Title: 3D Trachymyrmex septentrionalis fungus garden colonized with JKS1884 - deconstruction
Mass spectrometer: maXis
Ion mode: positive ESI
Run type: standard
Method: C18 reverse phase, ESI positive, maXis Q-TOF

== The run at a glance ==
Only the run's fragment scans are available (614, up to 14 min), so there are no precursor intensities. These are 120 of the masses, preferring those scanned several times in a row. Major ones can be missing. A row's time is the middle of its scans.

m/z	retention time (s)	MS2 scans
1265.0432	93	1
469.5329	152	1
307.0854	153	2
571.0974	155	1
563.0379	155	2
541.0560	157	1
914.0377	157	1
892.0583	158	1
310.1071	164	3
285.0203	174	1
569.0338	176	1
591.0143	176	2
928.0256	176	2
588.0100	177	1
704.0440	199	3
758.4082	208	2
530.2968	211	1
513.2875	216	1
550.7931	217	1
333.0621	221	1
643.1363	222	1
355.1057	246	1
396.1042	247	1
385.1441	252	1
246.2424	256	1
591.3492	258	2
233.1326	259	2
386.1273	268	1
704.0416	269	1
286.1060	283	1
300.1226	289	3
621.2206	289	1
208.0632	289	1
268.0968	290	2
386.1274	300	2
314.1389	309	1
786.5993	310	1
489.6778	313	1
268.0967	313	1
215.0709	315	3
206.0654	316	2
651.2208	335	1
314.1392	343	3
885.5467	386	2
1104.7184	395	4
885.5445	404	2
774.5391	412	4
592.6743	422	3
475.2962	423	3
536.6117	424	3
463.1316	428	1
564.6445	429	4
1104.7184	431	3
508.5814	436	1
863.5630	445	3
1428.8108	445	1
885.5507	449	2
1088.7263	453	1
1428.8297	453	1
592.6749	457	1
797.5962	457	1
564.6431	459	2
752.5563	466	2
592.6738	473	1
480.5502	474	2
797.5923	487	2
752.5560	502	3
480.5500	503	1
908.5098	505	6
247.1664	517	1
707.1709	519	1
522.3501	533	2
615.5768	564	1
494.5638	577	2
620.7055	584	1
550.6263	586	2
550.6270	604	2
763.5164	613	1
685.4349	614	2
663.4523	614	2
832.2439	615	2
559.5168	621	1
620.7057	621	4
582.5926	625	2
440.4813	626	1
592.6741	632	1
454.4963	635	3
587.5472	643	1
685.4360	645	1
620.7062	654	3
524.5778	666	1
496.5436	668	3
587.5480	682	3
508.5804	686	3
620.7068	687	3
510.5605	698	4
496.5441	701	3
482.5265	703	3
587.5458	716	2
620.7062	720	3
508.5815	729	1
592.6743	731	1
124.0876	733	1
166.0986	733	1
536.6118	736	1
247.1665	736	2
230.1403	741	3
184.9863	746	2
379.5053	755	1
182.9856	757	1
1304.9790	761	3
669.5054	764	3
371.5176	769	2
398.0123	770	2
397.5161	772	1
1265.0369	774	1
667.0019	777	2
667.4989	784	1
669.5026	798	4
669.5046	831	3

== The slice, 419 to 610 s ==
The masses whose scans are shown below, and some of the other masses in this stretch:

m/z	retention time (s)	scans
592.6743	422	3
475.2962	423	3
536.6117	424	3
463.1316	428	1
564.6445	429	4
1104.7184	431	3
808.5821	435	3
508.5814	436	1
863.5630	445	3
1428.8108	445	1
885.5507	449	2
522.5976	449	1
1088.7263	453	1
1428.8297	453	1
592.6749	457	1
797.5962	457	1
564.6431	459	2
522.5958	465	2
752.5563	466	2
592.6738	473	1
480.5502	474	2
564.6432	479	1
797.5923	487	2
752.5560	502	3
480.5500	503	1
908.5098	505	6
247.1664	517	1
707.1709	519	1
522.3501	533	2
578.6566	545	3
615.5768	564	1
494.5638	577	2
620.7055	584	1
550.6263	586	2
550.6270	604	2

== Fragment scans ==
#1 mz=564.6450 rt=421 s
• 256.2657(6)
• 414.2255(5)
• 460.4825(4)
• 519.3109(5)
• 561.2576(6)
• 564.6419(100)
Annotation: Tentative composition C39H82N+. This scan alone may not settle the call.

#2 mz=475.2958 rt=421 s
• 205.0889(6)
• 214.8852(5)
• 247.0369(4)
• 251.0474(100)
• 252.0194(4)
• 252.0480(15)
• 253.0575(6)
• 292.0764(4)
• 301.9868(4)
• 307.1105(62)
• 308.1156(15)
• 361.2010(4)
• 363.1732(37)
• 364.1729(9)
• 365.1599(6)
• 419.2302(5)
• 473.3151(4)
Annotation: C28H44O4P+; most likely C28H43O4P as [M+H]+. No structure assigned. Class: Organic phosphoric acids and derivatives.
Peak assignments:
  363.1732 C20H28O4P+
  307.1105 C16H20O4P+
  251.0474 C12H12O4P+

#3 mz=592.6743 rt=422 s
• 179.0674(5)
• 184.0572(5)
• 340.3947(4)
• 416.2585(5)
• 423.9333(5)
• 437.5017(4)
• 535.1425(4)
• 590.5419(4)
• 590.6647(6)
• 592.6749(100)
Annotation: Tentative composition C41H86N+. This scan alone may not settle the call.

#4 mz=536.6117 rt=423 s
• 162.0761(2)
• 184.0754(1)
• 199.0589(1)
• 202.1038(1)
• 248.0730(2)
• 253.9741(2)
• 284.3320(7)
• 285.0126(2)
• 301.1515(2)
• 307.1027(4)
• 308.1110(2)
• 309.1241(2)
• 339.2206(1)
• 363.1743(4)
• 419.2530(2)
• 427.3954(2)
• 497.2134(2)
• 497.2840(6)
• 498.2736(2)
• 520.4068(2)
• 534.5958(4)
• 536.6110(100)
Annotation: Tentative composition C37H78N+.

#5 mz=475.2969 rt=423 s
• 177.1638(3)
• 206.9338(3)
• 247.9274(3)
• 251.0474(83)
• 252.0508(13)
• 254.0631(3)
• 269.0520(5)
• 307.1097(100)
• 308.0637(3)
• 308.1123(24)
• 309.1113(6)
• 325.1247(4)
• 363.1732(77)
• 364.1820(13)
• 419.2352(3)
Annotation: C28H44O4P+; most likely C28H43O4P as [M+H]+. No structure assigned. Class: Organic phosphoric acids and derivatives.
Peak assignments:
  364.1820 C20H29O4P+•
  363.1732 C20H28O4P+
  307.1097 C16H20O4P+
  251.0474 C12H12O4P+

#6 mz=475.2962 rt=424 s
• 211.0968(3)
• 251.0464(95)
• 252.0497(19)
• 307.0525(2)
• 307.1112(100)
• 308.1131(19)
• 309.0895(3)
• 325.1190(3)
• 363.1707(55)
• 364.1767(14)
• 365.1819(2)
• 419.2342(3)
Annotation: C28H44O4P+; most likely C28H43O4P as [M+H]+. No structure assigned. Class: Organic phosphoric acids and derivatives.
Peak assignments:
  363.1707 C20H28O4P+
  307.1112 C16H20O4P+
  251.0464 C12H12O4P+

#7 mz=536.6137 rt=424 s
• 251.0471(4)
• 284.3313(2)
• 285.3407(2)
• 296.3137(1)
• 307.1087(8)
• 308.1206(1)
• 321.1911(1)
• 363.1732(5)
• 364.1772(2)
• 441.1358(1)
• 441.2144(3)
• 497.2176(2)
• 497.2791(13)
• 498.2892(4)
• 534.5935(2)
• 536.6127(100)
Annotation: Tentative composition C37H78N+.

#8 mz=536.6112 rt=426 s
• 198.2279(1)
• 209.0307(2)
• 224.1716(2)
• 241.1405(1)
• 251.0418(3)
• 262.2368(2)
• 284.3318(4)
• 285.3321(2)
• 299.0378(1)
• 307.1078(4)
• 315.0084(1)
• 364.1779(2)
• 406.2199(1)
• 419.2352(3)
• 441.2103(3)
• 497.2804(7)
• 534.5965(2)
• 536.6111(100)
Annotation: Tentative composition C37H78N+. This scan alone may not settle the call.

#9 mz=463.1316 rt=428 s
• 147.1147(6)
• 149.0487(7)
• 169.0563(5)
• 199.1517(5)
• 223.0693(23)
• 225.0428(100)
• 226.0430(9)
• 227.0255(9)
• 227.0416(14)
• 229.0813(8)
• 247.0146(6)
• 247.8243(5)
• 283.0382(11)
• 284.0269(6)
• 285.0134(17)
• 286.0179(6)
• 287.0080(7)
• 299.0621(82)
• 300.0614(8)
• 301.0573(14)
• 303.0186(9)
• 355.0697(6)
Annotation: Reads as siloxane background ion.

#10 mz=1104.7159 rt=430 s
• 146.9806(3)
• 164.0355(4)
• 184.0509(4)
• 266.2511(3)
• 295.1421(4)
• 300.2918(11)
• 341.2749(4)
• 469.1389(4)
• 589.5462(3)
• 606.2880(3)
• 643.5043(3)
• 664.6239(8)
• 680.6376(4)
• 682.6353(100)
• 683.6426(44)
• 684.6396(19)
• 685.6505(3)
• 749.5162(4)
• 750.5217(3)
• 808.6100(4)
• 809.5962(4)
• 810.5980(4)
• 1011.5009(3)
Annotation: Tentatively MIPC-D (C24), CCCCCCCCCCCCCCCCCCCCCC(O)C(O)C(=O)NC(COP(=O)(O)OC1C(O)C(O)C(O)C(O)C1OC1OC(CO)C(O)C(O)C1O)C(O)C(O)CCCCCCCCCCCCCC or a related isomer (C54H106NO19P, [M+H]+).
Peak assignments:
  810.5980 C42H84NO13+
  682.6353 C42H84NO5+
  664.6239 C42H82NO4+
  300.2918 C18H38NO2+
Ranked candidates for C54H106NO19P [M+H]+:
  MIPC-D (C24), CCCCCCCCCCCCCCCCCCCCCC(O)C(O)C(=O)NC(COP(=O)(O)OC1C(O)C(O)C(O)C(O)C1OC1OC(CO)C(O)C(O)C1O)C(O)C(O)CCCCCCCCCCCCCC (0.16)
  something else (0.84)

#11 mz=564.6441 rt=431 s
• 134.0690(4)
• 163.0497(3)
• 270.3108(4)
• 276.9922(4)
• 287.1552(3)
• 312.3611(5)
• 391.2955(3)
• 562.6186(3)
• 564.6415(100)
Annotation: Tentative composition C39H82N+.

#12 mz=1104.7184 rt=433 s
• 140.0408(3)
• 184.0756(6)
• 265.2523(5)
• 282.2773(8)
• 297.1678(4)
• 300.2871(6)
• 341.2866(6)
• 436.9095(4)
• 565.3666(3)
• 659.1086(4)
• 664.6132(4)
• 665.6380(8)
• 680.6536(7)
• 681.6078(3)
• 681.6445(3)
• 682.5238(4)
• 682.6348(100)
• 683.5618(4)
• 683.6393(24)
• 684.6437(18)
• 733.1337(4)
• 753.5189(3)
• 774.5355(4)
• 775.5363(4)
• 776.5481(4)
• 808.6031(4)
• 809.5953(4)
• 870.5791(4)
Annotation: Tentative composition C54H107NO19P+.
Peak assignments:
  808.6031 C43H87NO10P+
  684.6437 C42H87NO3P+
  683.5618 C37H80O8P+
  682.6348 C42H84NO5+
  680.6536 C43H86NO4+
  265.2523 C18H33O+
  184.0756 C12H10NO+
Ranked candidates for C54H106NO19P [M+H]+:
  MIPC-D (C24), CCCCCCCCCCCCCCCCCCCCCC(O)C(O)C(=O)NC(COP(=O)(O)OC1C(O)C(O)C(O)C(O)C1OC1OC(CO)C(O)C(O)C1O)C(O)C(O)CCCCCCCCCCCCCC (0.20)
  something else (0.80)

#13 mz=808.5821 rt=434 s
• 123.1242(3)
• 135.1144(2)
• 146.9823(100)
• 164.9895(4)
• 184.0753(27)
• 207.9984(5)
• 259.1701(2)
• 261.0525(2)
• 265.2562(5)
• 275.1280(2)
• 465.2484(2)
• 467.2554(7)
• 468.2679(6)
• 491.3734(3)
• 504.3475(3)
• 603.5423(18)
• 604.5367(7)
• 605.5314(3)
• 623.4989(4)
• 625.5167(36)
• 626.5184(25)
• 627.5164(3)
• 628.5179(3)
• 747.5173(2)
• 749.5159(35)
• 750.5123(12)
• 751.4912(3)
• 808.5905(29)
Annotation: Composition C44H84NNaO8P+; not identified further. Class: Glycerophospholipids.
Peak assignments:
  808.5905 C44H84NNaO8P+ (precursor)
  468.2679 C19H44NNaO8P+
  467.2554 C23H41NaO6P+
  207.9984 C3H8NNaO6P+
  184.0753 C12H10NO+
  146.9823 C2H5NaO4P+

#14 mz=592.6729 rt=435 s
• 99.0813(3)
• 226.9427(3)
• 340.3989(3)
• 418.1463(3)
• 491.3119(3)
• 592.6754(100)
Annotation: Tentative composition C41H86N+. This scan alone may not settle the call.

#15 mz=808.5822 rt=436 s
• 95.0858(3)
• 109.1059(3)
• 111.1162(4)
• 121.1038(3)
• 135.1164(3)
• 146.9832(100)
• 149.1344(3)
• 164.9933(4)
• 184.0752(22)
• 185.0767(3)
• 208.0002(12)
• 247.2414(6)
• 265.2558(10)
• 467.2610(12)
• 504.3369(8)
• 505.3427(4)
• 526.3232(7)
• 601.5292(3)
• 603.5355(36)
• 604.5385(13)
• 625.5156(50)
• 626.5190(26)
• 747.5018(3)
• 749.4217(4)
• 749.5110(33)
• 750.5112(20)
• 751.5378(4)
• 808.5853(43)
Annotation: Composition C44H84NNaO8P+; not identified further. Class: Glycerophospholipids.
Peak assignments:
  808.5853 C44H84NNaO8P+ (precursor)
  749.5110 C41H75NaO8P+
  505.3427 C28H51NaO4P+
  184.0752 C12H10NO+
  111.1162 C8H15+

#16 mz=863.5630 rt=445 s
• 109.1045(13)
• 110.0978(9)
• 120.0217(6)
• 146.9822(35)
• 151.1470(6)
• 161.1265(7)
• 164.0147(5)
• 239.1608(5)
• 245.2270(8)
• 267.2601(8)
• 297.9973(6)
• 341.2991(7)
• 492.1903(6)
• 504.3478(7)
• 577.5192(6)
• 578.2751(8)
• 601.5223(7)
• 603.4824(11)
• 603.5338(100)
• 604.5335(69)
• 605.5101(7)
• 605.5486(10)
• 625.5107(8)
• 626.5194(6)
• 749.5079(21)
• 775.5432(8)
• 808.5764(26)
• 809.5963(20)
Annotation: C45H84O13P+; most likely C45H83O13P as [M+H]+. No structure assigned. This scan alone may not settle the call.
Peak assignments:
  605.5486 C39H73O4+
  605.5101 C38H70O3P+
  603.5338 C39H71O4+
  603.4824 C34H67O8+
  601.5223 C39H69O4+
  577.5192 C37H69O4+
  245.2270 C18H29+

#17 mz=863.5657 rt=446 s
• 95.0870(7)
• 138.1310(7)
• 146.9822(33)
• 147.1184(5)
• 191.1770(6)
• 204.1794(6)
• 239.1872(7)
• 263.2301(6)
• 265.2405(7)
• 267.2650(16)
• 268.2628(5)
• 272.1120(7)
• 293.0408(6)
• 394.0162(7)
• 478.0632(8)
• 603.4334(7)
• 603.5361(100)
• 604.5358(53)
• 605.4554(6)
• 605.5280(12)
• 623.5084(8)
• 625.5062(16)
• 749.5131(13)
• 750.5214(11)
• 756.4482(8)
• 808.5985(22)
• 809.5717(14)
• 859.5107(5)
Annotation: C45H84O13P+; most likely C45H83O13P as [M+H]+. No structure assigned. Class: Glycerophospholipids.
Peak assignments:
  750.5214 C43H75O8P+•
  749.5131 C43H74O8P+
  625.5062 C37H69O7+
  623.5084 C34H71O9+
  605.4554 C33H66O7P+
  603.5361 C39H71O4+

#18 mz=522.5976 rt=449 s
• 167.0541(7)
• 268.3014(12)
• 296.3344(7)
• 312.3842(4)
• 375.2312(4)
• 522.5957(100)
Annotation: Tentative composition C36H76N+.

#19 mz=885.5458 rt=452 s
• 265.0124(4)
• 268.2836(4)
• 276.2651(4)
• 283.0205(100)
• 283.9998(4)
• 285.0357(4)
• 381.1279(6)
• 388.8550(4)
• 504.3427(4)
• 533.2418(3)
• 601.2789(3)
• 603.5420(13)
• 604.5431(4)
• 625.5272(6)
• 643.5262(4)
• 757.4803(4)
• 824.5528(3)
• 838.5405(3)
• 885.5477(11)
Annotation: C45H83NaO13P+; most likely C45H83O13P as [M+Na]+. No structure assigned. Class: Glycerophospholipids.
Peak assignments:
  885.5477 C45H83NaO13P+ (precursor)
  643.5262 C39H72NaO5+
  625.5272 C36H75NaO4P+
  285.0357 C6H15NaO9P+

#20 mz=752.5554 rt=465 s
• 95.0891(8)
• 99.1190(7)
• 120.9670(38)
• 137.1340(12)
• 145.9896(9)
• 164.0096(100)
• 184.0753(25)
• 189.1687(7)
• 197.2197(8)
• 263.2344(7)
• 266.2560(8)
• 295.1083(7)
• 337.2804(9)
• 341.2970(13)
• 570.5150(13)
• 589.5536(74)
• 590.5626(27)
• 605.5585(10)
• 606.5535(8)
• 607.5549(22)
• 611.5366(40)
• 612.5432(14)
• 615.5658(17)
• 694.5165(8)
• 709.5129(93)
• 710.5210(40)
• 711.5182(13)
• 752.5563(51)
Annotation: Composition C41H80NNaO7P+; not identified further. Class: Glycerophospholipids.
Peak assignments:
  752.5563 C41H80NNaO7P+ (precursor)
  709.5129 C39H75NaO7P+
  612.5432 C35H76NNaO3P+
  611.5366 C39H72NaO3+
  263.2344 C16H32NaO+
  184.0753 C12H10NO+

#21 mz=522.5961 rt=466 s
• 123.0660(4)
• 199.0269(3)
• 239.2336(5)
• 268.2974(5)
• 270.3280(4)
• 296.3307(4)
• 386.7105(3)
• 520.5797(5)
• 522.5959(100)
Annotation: Tentative composition C36H76N+.

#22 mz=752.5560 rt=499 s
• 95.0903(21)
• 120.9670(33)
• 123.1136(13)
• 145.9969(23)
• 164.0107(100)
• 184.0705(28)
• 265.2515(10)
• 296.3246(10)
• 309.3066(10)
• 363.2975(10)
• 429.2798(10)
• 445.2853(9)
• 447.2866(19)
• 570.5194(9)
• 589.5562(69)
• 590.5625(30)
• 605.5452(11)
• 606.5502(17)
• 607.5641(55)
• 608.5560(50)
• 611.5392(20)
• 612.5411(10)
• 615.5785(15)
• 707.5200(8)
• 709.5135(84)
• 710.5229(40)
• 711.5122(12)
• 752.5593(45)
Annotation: Composition C41H80NNaO7P+; not identified further. Class: Glycerophospholipids.
Peak assignments:
  752.5593 C41H80NNaO7P+ (precursor)
  709.5135 C39H75NaO7P+
  611.5392 C39H72NaO3+
  265.2515 C16H34NaO+

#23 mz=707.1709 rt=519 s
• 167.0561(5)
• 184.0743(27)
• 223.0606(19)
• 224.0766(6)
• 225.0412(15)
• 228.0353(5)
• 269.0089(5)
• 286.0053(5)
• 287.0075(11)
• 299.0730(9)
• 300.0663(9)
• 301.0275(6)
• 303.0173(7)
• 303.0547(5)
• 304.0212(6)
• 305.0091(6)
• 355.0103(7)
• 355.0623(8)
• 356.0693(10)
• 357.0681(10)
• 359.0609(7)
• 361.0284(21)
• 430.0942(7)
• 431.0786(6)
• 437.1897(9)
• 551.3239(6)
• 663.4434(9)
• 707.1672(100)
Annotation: Ranked ion formulas (unconfirmed): C34H31N2O15+ 0.11.

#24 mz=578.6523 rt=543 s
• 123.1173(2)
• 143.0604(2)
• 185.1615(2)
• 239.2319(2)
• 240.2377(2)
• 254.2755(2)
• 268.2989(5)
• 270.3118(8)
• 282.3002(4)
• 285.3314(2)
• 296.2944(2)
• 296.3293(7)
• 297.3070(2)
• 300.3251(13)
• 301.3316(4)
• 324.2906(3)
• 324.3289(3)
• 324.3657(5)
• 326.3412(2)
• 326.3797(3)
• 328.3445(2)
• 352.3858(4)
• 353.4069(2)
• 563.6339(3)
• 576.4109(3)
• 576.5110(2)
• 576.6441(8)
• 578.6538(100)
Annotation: Fragments with one fitting formula: 143.0604 C9H7N2+, 123.1173 C9H15+.

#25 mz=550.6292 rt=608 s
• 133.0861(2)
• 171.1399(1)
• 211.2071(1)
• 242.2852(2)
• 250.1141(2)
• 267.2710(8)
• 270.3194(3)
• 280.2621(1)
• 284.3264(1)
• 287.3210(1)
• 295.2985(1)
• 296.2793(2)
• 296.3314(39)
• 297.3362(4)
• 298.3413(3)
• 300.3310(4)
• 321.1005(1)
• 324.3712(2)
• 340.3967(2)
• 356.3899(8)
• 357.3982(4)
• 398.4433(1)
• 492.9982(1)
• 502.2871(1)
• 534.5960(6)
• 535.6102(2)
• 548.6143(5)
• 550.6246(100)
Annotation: Ranked ion formulas (unconfirmed): C38H80N+ 0.21.

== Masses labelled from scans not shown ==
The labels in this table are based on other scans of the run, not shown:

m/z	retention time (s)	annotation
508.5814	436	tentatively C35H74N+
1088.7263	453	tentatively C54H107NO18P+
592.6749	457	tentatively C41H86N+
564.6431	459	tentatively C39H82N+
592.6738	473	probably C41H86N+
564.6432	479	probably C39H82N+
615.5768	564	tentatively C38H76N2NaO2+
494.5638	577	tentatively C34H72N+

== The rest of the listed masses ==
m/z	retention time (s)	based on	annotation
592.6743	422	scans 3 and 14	tentatively C41H86N+
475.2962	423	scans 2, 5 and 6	probably C28H43O4P [M+H]+
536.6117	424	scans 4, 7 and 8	tentatively C37H78N+
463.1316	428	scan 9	probably a siloxane background ion
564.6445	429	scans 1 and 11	tentatively C39H82N+
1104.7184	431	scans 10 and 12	tentatively MIPC-D (C24) or an isomer, C54H106NO19P [M+H]+
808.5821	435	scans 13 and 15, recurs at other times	C44H84NNaO8P+ (perhaps background, or a peak's tail)
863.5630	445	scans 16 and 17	probably C45H83O13P [M+H]+
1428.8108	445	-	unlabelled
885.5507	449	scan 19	probably C45H83O13P [M+Na]+
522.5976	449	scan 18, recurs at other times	tentatively C36H76N+ (perhaps background, or a peak's tail)
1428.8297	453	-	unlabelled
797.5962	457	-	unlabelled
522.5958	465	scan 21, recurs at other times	tentatively C36H76N+ (perhaps background, or a peak's tail)
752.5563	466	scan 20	C41H80NNaO7P+
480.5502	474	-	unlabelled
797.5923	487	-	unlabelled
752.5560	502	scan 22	C41H80NNaO7P+
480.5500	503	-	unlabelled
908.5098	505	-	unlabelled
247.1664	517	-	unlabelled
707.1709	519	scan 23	unlabelled
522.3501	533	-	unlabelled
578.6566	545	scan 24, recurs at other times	unlabelled (perhaps background, or a peak's tail)
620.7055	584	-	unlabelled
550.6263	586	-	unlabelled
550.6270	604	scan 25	unlabelled